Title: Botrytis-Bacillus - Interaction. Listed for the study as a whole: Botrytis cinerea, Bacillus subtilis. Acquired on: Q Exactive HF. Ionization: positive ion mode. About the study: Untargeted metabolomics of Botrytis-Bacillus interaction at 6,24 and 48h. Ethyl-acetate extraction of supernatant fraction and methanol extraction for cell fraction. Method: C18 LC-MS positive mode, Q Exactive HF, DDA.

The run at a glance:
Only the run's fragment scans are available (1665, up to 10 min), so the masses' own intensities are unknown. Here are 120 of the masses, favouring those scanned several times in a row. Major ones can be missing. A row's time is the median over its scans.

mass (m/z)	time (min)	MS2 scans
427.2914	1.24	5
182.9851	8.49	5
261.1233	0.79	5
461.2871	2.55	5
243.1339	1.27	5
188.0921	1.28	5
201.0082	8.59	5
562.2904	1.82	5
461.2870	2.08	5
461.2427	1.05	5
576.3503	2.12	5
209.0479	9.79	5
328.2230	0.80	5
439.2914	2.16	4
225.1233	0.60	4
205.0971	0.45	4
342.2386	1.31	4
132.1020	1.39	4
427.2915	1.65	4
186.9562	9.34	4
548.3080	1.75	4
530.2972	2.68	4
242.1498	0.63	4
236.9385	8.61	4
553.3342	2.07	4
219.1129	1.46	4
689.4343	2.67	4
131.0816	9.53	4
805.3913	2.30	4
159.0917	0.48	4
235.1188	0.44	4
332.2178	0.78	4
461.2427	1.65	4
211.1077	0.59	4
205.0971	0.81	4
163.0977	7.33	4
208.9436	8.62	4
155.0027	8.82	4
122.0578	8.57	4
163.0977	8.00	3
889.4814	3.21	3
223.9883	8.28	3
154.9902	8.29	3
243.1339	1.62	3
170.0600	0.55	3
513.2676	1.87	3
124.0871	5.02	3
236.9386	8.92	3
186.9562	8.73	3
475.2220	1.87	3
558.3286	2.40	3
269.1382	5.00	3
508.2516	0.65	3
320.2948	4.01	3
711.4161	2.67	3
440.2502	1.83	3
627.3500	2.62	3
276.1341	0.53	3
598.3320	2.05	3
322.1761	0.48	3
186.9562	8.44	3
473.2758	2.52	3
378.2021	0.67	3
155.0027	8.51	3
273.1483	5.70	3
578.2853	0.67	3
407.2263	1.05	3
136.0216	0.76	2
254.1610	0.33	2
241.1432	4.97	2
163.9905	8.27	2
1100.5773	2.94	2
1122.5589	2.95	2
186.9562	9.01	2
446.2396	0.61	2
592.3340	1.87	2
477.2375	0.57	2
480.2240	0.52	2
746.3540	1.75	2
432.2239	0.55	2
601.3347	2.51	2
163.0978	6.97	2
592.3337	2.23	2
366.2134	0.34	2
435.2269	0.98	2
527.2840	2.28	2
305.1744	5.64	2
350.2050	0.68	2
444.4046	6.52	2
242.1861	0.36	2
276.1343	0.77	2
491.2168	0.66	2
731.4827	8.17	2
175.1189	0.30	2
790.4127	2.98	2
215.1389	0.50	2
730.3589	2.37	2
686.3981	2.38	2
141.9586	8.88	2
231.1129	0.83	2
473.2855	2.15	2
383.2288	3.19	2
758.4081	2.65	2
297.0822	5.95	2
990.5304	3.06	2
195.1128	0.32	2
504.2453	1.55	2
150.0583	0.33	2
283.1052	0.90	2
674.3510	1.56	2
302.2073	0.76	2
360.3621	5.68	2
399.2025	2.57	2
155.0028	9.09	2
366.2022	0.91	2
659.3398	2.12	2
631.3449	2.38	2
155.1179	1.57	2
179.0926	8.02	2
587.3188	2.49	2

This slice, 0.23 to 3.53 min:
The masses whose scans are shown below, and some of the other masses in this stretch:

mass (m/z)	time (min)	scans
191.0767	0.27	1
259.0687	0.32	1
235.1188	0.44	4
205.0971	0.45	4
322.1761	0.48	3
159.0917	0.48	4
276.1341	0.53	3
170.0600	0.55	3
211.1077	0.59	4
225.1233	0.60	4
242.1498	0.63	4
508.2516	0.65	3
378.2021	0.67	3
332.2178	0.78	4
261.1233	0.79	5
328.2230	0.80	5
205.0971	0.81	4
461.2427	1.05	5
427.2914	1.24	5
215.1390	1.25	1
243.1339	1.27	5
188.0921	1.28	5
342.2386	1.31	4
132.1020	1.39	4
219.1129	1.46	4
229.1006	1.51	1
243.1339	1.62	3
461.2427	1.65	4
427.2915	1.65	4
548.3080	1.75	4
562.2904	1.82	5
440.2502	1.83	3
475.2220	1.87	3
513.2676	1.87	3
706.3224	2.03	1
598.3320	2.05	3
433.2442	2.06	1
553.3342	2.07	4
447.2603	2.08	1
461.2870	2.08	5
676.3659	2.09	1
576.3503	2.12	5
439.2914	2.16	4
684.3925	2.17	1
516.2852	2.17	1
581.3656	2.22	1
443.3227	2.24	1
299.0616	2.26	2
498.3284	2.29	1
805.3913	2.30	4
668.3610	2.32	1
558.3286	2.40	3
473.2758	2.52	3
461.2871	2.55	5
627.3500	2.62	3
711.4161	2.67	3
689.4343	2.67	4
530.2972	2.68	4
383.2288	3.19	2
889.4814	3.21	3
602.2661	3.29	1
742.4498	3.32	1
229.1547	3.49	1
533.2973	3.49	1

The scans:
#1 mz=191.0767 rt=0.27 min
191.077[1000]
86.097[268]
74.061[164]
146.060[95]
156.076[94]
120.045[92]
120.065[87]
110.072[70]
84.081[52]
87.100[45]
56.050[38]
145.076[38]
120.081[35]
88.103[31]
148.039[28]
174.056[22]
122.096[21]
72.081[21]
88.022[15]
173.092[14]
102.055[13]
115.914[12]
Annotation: Small ions: 120.081 C8H10N+, 120.065 C4H10NO3+.

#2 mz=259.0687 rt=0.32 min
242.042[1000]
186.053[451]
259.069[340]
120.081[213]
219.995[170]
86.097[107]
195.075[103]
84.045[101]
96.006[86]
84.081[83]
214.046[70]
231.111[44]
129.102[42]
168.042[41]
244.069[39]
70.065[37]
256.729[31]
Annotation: Likely Formylkynurenine, NC(CC(=O)c1ccccc1NC=O)C(=O)O (C11H12N2O4, [M+Na]+). (p = 0.87). Likely class: Organooxygen compounds. Another ion of the same compound would help confirm this.
Peak assignments:
  84.045: C4H6NO+
  84.081: C5H10N+
  96.006: C2H3NNaO2+
  120.081: C8H10N+
  168.042: C9H7NNaO+
  186.053: C9H9NNaO2+
  242.042: C11H9NNaO4+
  259.069: C11H12N2NaO4+ (precursor)

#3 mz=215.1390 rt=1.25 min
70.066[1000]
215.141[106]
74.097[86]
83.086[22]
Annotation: [M+H]+ of C10H18N2O3; probably H-Pro-Val-OH, CC(C)C(NC(=O)C1CCCN1)C(=O)O or a near isomer. (p = 0.76). Likely class: Carboxylic acids and derivatives.
Peak assignments:
  70.066: C4H8N+
  74.097: C4H12N+
  215.141: C10H19N2O3+ (precursor)

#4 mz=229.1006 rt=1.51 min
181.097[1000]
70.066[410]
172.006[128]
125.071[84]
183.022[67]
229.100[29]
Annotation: [M+H]+ of C10H16N2O2S; a weak lead is cyclo(methionylpropyl), CSCCC1NC(=O)C2CCCN2C1=O or something close to it. (p = 0.57).
Peak assignments:
  70.066: C4H8N+
  125.071: C6H9N2O+
  181.097: C9H13N2O2+
  229.100: C10H17N2O2S+ (precursor)

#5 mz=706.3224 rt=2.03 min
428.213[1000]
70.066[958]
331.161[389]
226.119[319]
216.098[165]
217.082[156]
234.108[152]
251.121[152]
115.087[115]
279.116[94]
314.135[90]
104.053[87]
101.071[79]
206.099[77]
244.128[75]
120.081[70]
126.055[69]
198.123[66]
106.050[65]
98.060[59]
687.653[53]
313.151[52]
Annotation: C32H48N7O9S+; most likely C32H47N7O9S as [M+H]+. No structure assigned. (p = 0.96). Likely class: Polypeptides.
Peak assignments:
  70.066: C4H8N+
  98.060: C5H8NO+
  101.071: C4H9N2O+
  104.053: C4H10NS+
  106.050: C3H8NO3+
  115.087: C5H11N2O+
  120.081: C8H10N+
  126.055: C6H8NO2+
  198.123: C9H16N3O2+
  216.098: C8H14N3O4+
  217.082: C8H13N2O5+
  226.119: C10H16N3O3+
  234.108: C8H16N3O5+
  251.121: C13H19N2OS+
  279.116: C14H19N2O2S+
  313.151: C13H21N4O5+
Ranked candidates for C32H47N7O9S [M+H]+:
  CSCCC(N)C(=O)NC(Cc1ccccc1)C(=O)N1CCCC1C(=O)N1CCCC1C(=O)NC(CCC(N)=O)C(=O)NC(CO)C(=O)O (in silico) 18%
  something else 82%

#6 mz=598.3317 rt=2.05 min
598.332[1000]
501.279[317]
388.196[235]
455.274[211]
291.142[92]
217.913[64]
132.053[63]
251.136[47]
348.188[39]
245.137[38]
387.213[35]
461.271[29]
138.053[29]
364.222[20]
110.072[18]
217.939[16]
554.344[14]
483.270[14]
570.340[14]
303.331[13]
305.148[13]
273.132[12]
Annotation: C28H45N7NaO6+; most likely C28H45N7O6 as [M+Na]+. No structure assigned. (p = 0.99). Likely class: Polypeptides.
Peak assignments:
  110.072: C5H8N3+
  132.053: C5H7N3Na+
  251.136: C8H19N4O5+
  305.148: C14H22N2NaO4+
  348.188: C13H26N5O6+
  388.196: C17H27N5NaO4+
  455.274: C22H36N6NaO3+
  483.270: C23H36N6NaO4+
  501.279: C23H38N6NaO5+
  554.344: C27H45N7NaO4+
  598.332: C28H45N7NaO6+ (precursor)

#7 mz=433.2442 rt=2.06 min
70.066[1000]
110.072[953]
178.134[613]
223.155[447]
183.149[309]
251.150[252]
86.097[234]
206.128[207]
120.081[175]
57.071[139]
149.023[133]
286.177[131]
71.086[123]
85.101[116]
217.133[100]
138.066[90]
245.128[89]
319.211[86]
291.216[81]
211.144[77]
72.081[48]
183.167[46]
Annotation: C22H33N4O5+; most likely C22H32N4O5 as [M+H]+. No structure assigned. (p = 0.95). Likely class: Polypeptides.
Peak assignments:
  57.071: C4H9+
  70.066: C4H8N+
  71.086: C5H11+
  72.081: C4H10N+
  85.101: C6H13+
  86.097: C5H12N+
  110.072: C5H8N3+
  120.081: C8H10N+
  138.066: C6H8N3O+
  149.023: C8H5O3+
  178.134: C10H16N3+
  183.149: C10H19N2O+
  206.128: C11H16N3O+
  211.144: C11H19N2O2+
  217.133: C13H17N2O+
  245.128: C14H17N2O2+
  251.150: C12H19N4O2+
  286.177: C13H24N3O4+
Ranked candidates for C22H32N4O5 [M+H]+:
  CC(C)CC(NC(=O)C1CCCN1C(=O)C(N)Cc1ccccc1)C(=O)NCC(=O)O (in silico) 7%
  CCC(C)C(NC(=O)C1CCCN1C(=O)C(N)Cc1ccccc1)C(=O)NCC(=O)O (in silico) 6%
  something else 87%

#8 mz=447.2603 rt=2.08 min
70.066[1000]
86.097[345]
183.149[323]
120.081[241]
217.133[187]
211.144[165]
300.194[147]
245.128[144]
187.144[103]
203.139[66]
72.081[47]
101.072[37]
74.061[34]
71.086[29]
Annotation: C23H35N4O5+; most likely C23H34N4O5 as [M+H]+. No structure assigned. (p = 1.00). Likely class: Polypeptides.
Peak assignments:
  70.066: C4H8N+
  72.081: C4H10N+
  86.097: C5H12N+
  120.081: C8H10N+
  183.149: C10H19N2O+
  187.144: C9H19N2O2+
  203.139: C9H19N2O3+
  211.144: C11H19N2O2+
  217.133: C13H17N2O+
  245.128: C14H17N2O2+
Ranked candidates for C23H34N4O5 [M+H]+:
  CC(C)CC(NC(=O)C1CCCN1C(=O)C(N)Cc1ccccc1)C(=O)NC(C)C(=O)O (in silico) 15%
  CCC(C)C(NC(=O)C1CCCN1C(=O)C(N)Cc1ccccc1)C(=O)NC(C)C(=O)O (in silico) 5%
  something else 80%

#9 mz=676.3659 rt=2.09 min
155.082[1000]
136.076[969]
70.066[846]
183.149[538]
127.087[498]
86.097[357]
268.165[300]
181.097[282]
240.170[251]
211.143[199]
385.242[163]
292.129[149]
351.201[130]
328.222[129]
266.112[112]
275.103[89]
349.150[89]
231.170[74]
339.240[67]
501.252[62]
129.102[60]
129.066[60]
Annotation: C32H50N7O9+; most likely C32H49N7O9 as [M+H]+. No structure assigned. (p = 0.91). Likely class: Carboxylic acids and derivatives.
Peak assignments:
  70.066: C4H8N+
  86.097: C5H12N+
  127.087: C6H11N2O+
  129.066: C5H9N2O2+
  129.102: C6H13N2O+
  136.076: C8H10NO+
  155.082: C7H11N2O2+
  181.097: C9H13N2O2+
  183.149: C10H19N2O+
  211.143: C9H17N5O+•
  231.170: C11H23N2O3+
  240.170: C12H22N3O2+
  266.112: C10H14N6O3+•
  268.165: C11H20N6O2+•
  275.103: C14H15N2O4+
  292.129: C14H18N3O4+
  328.222: C14H28N6O3+•
  351.201: C16H31O8+
  385.242: C13H33N6O7+

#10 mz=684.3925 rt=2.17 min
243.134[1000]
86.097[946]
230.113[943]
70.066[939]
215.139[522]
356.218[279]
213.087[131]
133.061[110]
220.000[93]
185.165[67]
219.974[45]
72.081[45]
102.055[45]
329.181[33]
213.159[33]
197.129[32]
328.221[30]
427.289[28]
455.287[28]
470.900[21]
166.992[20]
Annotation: Composition C31H54N7O10+; not identified further. (p = 0.98). Likely class: Carboxylic acids and derivatives.
Peak assignments:
  70.066: C4H8N+
  72.081: C4H10N+
  86.097: C5H12N+
  102.055: C4H8NO2+
  133.061: C4H9N2O3+
  185.165: C10H21N2O+
  213.087: C9H13N2O4+
  215.139: C10H19N2O3+
  230.113: C9H16N3O4+
  243.134: C11H19N2O4+
  356.218: C17H30N3O5+

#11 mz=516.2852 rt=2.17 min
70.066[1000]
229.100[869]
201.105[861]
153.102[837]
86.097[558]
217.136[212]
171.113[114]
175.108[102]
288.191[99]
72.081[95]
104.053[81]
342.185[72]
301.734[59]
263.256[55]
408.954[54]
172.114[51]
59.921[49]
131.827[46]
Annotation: C23H42N5O6S+; most likely C23H41N5O6S as [M+H]+. No structure assigned. (p = 0.99). Likely class: Polypeptides.
Peak assignments:
  70.066: C4H8N+
  72.081: C4H10N+
  86.097: C5H12N+
  104.053: C4H10NS+
  153.102: C8H13N2O+
  171.113: C8H15N2O2+
  175.108: C7H15N2O3+
  201.105: C9H17N2OS+
  217.136: C10H21N2OS+
  229.100: C10H17N2O2S+
  342.185: C16H28N3O3S+
Ranked candidates for C23H41N5O6S [M+H]+:
  CSCCC(NC(=O)C1CCCN1)C(=O)NC(CC(C)C)C(=O)NCC(=O)NC(C(=O)O)C(C)C (in silico) 13%
  CCC(C)C(NC(=O)C(CCSC)NC(=O)C1CCCN1)C(=O)NCC(=O)NC(C(=O)O)C(C)C (in silico) 3%
  something else 84%

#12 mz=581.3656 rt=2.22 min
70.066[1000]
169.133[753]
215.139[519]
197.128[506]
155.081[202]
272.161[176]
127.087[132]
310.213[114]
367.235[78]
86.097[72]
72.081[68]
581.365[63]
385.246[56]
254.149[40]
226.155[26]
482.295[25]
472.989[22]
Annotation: C28H49N6O7+; most likely C28H48N6O7 as [M+H]+. No structure assigned. (p = 0.99). Likely class: Polypeptides.
Peak assignments:
  70.066: C4H8N+
  72.081: C4H10N+
  86.097: C5H12N+
  127.087: C6H11N2O+
  155.081: C7H11N2O2+
  169.133: C9H17N2O+
  197.128: C10H17N2O2+
  215.139: C10H19N2O3+
  272.161: C12H22N3O4+
  310.213: C16H28N3O3+
  367.235: C18H31N4O4+
  385.246: C18H33N4O5+
  581.365: C28H49N6O7+ (precursor)
Ranked candidates for C28H48N6O7 [M+H]+:
  CC(C)CC(NC(=O)C(NC(=O)C1CCCN1)C(C)C)C(=O)NCC(=O)N1CCCC1C(=O)NC(C(=O)O)C(C)C 42%
  something else 58%

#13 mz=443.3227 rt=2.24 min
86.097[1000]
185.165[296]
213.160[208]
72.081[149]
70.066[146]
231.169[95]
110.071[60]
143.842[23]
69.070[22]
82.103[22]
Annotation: C22H43N4O5+; most likely C22H42N4O5 as [M+H]+. No structure assigned. (p = 0.98). Likely class: Polypeptides.
Peak assignments:
  70.066: C4H8N+
  72.081: C4H10N+
  86.097: C5H12N+
  110.071: C5H8N3+
  185.165: C10H21N2O+
  213.160: C11H21N2O2+
Ranked candidates for C22H42N4O5 [M+H]+:
  CC(C)CC(NC(=O)C(NC(=O)C(CC(C)C)NC(=O)C(N)C(C)C)C(C)C)C(=O)O 11%
  something else 89%

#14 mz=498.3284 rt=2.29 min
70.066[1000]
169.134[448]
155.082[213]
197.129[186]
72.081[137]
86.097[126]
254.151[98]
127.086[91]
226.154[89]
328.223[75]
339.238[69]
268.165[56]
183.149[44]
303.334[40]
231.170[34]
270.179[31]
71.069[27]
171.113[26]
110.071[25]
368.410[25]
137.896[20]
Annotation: C24H44N5O6+; most likely C24H43N5O6 as [M+H]+. No structure assigned. (p = 0.98). Likely class: Polypeptides.
Peak assignments:
  70.066: C4H8N+
  72.081: C4H10N+
  86.097: C5H12N+
  127.086: C6H11N2O+
  155.082: C7H11N2O2+
  169.134: C9H17N2O+
  183.149: C10H19N2O+
  197.129: C10H17N2O2+
  254.151: C12H20N3O3+
  268.165: C13H22N3O3+
  328.223: C16H30N3O4+

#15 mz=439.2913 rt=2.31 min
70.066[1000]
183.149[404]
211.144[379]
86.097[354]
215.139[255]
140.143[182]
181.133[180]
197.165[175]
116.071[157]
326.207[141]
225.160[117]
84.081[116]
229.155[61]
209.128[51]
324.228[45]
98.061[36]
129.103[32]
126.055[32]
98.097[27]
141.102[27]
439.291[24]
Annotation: C22H39N4O5+; most likely C22H38N4O5 as [M+H]+. No structure assigned. (p = 0.94). Likely class: Polypeptides.
Peak assignments:
  70.066: C4H8N+
  84.081: C5H10N+
  86.097: C5H12N+
  116.071: C5H10NO2+
  140.143: C9H18N+
  181.133: C10H17N2O+
  183.149: C10H19N2O+
  197.165: C11H21N2O+
  209.128: C11H17N2O2+
  211.144: C11H19N2O2+
  215.139: C10H19N2O3+
  225.160: C12H21N2O2+
  229.155: C11H21N2O3+
  324.228: C17H30N3O3+
  326.207: C16H28N3O4+
  439.291: C22H39N4O5+ (precursor)
Ranked candidates for C22H38N4O5 [M+H]+:
  CC(C)CC(N)C(=O)N1CCCC1C(=O)N1CCCC1C(=O)NC(CC(C)C)C(=O)O 4%
  CCC(C)C(NC(=O)C1CCCN1C(=O)C1CCCN1C(=O)C(N)CC(C)C)C(=O)O (in silico) 4%
  CCC(C)C(N)C(=O)N1CCCC1C(=O)N1CCCC1C(=O)NC(C(=O)O)C(C)CC (in silico) 3%
  CCC(C)C(N)C(=O)N1CCCC1C(=O)N1CCCC1C(=O)NC(CC(C)C)C(=O)O (in silico) 3%
  something else 86%

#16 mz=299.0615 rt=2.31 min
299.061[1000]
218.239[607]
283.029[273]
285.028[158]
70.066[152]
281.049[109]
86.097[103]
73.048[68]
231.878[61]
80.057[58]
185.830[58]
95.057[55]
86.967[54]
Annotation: Small ions: 86.097 C5H12N+, 70.066 C4H8N+. Commonly read as 86.097 (leucine or isoleucine immonium), 70.066 (proline immonium), though other structures fit.

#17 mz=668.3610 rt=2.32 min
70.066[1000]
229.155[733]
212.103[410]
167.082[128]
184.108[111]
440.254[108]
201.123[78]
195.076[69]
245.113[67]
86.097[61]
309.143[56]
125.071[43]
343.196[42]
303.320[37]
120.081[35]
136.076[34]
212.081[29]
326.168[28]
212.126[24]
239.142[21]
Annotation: C30H50N7O10+; most likely C30H49N7O10 as [M+H]+. No structure assigned. (p = 0.99).
Peak assignments:
  70.066: C4H8N+
  86.097: C5H12N+
  125.071: C6H9N2O+
  167.082: C8H11N2O2+
  184.108: C8H14N3O2+
  195.076: C9H11N2O3+
  201.123: C9H17N2O3+
  212.103: C9H14N3O3+
  229.155: C11H21N2O3+
  245.113: C10H17N2O5+
  343.196: C14H31O9+
  440.254: C25H34N3O4+

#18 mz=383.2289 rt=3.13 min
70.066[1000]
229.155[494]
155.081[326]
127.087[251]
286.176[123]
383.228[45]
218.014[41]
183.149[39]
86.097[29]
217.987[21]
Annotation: C18H31N4O5+; most likely C18H30N4O5 as [M+H]+. No structure assigned. (p = 0.97). Likely class: Polypeptides.
Peak assignments:
  70.066: C4H8N+
  127.087: C6H11N2O+
  155.081: C7H11N2O2+
  229.155: C11H21N2O3+
  286.176: C13H24N3O4+
  383.228: C18H31N4O5+ (precursor)
Ranked candidates for C18H30N4O5 [M+H]+:
  CC(C)CC(NC(=O)C1CCCN1C(=O)C1CCCN1C(=O)CN)C(=O)O (in silico) 10%
  CCC(C)C(NC(=O)C1CCCN1C(=O)C1CCCN1C(=O)CN)C(=O)O (in silico) 6%
  something else 84%

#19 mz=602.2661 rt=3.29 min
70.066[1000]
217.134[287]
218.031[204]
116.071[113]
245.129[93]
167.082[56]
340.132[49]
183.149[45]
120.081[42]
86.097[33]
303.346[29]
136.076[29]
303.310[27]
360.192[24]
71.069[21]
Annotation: C29H40N5O7S+; most likely C29H39N5O7S as [M+H]+. No structure assigned. (p = 0.97). Likely class: Polypeptides.
Peak assignments:
  70.066: C4H8N+
  116.071: C5H10NO2+
  120.081: C8H10N+
  167.082: C8H11N2O2+
  183.149: C10H19N2O+
  217.134: C13H17N2O+
  245.129: C14H17N2O2+
Ranked candidates for C29H39N5O7S [M+H]+:
  CSCCC(NC(=O)C1CCC(=O)N1)C(=O)N1CCCC1C(=O)NC(Cc1ccccc1)C(=O)N1CCCC1C(=O)O (in silico) 21%
  something else 79%

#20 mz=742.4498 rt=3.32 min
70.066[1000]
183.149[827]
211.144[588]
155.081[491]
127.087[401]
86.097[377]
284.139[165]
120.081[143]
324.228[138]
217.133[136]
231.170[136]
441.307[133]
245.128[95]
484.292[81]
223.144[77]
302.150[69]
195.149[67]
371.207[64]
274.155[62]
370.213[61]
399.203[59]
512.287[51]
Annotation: C38H60N7O8+; most likely C38H59N7O8 as [M+H]+. No structure assigned. (p = 0.99). Likely class: Polypeptides.
Peak assignments:
  70.066: C4H8N+
  86.097: C5H12N+
  120.081: C8H10N+
  127.087: C6H11N2O+
  155.081: C7H11N2O2+
  183.149: C10H19N2O+
  195.149: C11H19N2O+
  211.144: C11H19N2O2+
  217.133: C13H17N2O+
  223.144: C12H19N2O2+
  231.170: C11H23N2O3+
  245.128: C14H17N2O2+
  274.155: C15H20N3O2+
  284.139: C16H18N3O2+
  302.150: C16H20N3O3+
  324.228: C17H30N3O3+
  370.213: C21H28N3O3+
  441.307: C22H41N4O5+
  512.287: C27H38N5O5+
Ranked candidates for C38H59N7O8 [M+H]+:
  CCC(C)C(NC(=O)C(NC(=O)C1CCCN1C(=O)C(Cc1ccccc1)NC(=O)C1CCCN1C(=O)CN)C(C)CC)C(=O)NC(C(=O)O)C(C)C 48%
  CCC(C)C(NC(=O)C1CCCN1C(=O)C(Cc1ccccc1)NC(=O)C1CCCN1C(=O)CN)C(=O)NC(CC(C)C)C(=O)NC(C(=O)O)C(C)C 12%
  something else 40%

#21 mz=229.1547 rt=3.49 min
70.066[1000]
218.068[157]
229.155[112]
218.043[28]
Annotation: C11H21N2O3+; most likely C11H20N2O3 as [M+H]+. No structure assigned. (p = 0.71).
Peak assignments:
  70.066: C4H8N+
  229.155: C11H21N2O3+ (precursor)
Ranked candidates for C11H20N2O3 [M+H]+:
  Pro-ile, CCC(C)C(NC(=O)C1CCCN1)C(=O)O 11%
  something else 89%

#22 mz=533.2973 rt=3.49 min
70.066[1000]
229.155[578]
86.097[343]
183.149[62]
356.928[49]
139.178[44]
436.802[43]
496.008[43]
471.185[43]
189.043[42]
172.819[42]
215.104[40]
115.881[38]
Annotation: C27H41N4O7+; most likely C27H40N4O7 as [M+H]+. No structure assigned. (p = 0.98).
Peak assignments:
  70.066: C4H8N+
  86.097: C5H12N+
  183.149: C10H19N2O+
  229.155: C11H21N2O3+

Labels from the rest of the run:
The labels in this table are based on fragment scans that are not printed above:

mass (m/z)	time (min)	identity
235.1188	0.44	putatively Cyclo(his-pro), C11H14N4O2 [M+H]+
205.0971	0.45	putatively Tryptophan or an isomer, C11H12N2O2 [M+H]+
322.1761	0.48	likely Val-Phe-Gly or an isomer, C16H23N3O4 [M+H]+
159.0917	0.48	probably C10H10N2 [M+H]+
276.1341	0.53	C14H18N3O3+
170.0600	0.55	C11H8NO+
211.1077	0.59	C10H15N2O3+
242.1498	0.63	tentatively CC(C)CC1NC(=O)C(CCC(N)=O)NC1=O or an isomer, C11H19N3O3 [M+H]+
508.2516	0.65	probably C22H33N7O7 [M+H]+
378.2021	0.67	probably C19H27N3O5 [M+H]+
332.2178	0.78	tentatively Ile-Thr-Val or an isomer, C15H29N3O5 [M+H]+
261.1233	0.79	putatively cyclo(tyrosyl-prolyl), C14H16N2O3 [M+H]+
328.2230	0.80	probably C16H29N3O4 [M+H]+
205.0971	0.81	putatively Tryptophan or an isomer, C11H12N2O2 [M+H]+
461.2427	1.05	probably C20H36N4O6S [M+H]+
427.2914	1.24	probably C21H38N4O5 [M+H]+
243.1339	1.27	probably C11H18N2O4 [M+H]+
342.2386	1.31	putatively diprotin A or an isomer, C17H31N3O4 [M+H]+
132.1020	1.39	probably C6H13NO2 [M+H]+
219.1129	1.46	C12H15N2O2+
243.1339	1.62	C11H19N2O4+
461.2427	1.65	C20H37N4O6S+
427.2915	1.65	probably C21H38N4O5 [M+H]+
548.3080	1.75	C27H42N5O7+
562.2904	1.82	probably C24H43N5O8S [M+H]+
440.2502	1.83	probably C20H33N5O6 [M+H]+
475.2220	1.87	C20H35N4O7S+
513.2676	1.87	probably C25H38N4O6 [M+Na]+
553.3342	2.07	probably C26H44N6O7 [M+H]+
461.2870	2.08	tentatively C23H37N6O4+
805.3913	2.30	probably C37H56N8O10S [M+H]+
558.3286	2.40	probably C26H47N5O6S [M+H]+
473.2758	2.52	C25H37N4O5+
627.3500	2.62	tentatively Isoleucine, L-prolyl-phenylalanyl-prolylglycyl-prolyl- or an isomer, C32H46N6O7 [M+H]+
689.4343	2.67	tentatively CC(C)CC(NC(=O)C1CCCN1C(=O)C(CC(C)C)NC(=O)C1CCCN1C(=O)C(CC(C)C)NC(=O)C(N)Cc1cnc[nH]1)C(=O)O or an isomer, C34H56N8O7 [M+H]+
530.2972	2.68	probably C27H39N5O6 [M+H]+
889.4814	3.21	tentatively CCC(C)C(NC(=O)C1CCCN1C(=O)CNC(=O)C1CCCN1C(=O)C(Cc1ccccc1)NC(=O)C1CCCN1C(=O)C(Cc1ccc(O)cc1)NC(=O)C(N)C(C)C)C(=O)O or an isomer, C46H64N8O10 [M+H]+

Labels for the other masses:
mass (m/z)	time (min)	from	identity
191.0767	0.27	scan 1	unlabelled
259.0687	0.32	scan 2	likely Formylkynurenine, C11H12N2O4 [M+Na]+
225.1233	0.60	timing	probably [M+H-NH3]+ of the molecule that gives 242.1498 (tentatively CC(C)CC1NC(=O)C(CCC(N)=O)NC1=O or an isomer)
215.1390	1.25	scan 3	likely H-Pro-Val-OH or an isomer, C10H18N2O3 [M+H]+
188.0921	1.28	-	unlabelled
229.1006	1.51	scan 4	tentatively cyclo(methionylpropyl) or an isomer, C10H16N2O2S [M+H]+
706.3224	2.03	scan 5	probably C32H47N7O9S [M+H]+
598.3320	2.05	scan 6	probably C28H45N7O6 [M+Na]+
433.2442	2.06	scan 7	probably C22H32N4O5 [M+H]+
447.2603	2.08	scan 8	probably C23H34N4O5 [M+H]+
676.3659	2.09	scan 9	probably C32H49N7O9 [M+H]+
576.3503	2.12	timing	probably [M+H]+ of the molecule that gives 598.3320 (C28H45N7O6)
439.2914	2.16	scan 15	probably C22H38N4O5 [M+H]+
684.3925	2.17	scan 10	C31H54N7O10+
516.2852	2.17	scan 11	probably C23H41N5O6S [M+H]+
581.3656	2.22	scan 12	probably C28H48N6O7 [M+H]+
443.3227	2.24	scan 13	probably C22H42N4O5 [M+H]+
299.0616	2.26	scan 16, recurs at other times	unlabelled (perhaps background, or a peak's tail)
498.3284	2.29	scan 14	probably C24H43N5O6 [M+H]+
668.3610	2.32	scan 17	probably C30H49N7O10 [M+H]+
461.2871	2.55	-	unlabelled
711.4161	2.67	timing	probably [M+Na]+ of the molecule that gives 689.4343 (C34H56N8O7)
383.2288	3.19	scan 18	probably C18H30N4O5 [M+H]+
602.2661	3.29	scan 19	probably C29H39N5O7S [M+H]+
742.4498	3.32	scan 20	probably C38H59N7O8 [M+H]+
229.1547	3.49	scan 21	probably C11H20N2O3 [M+H]+
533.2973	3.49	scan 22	probably C27H40N4O7 [M+H]+

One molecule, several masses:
- At 0.63 min, 2 masses probably come from one molecule, tentatively CC(C)CC1NC(=O)C(CCC(N)=O)NC1=O or an isomer (C11H19N3O3): 242.1498 [M+H]+ and 225.1233 [M+H-NH3]+.
- At 2.05 min, 2 masses probably come from one molecule, C28H45N7O6: 598.3320 [M+Na]+ and 576.3503 [M+H]+.
- At 2.67 min, 2 masses probably come from one molecule, tentatively CC(C)CC(NC(=O)C1CCCN1C(=O)C(CC(C)C)NC(=O)C1CCCN1C(=O)C(CC(C)C)NC(=O)C(N)Cc1cnc[nH]1)C(=O)O or an isomer (C34H56N8O7): 689.4343 [M+H]+ and 711.4161 [M+Na]+.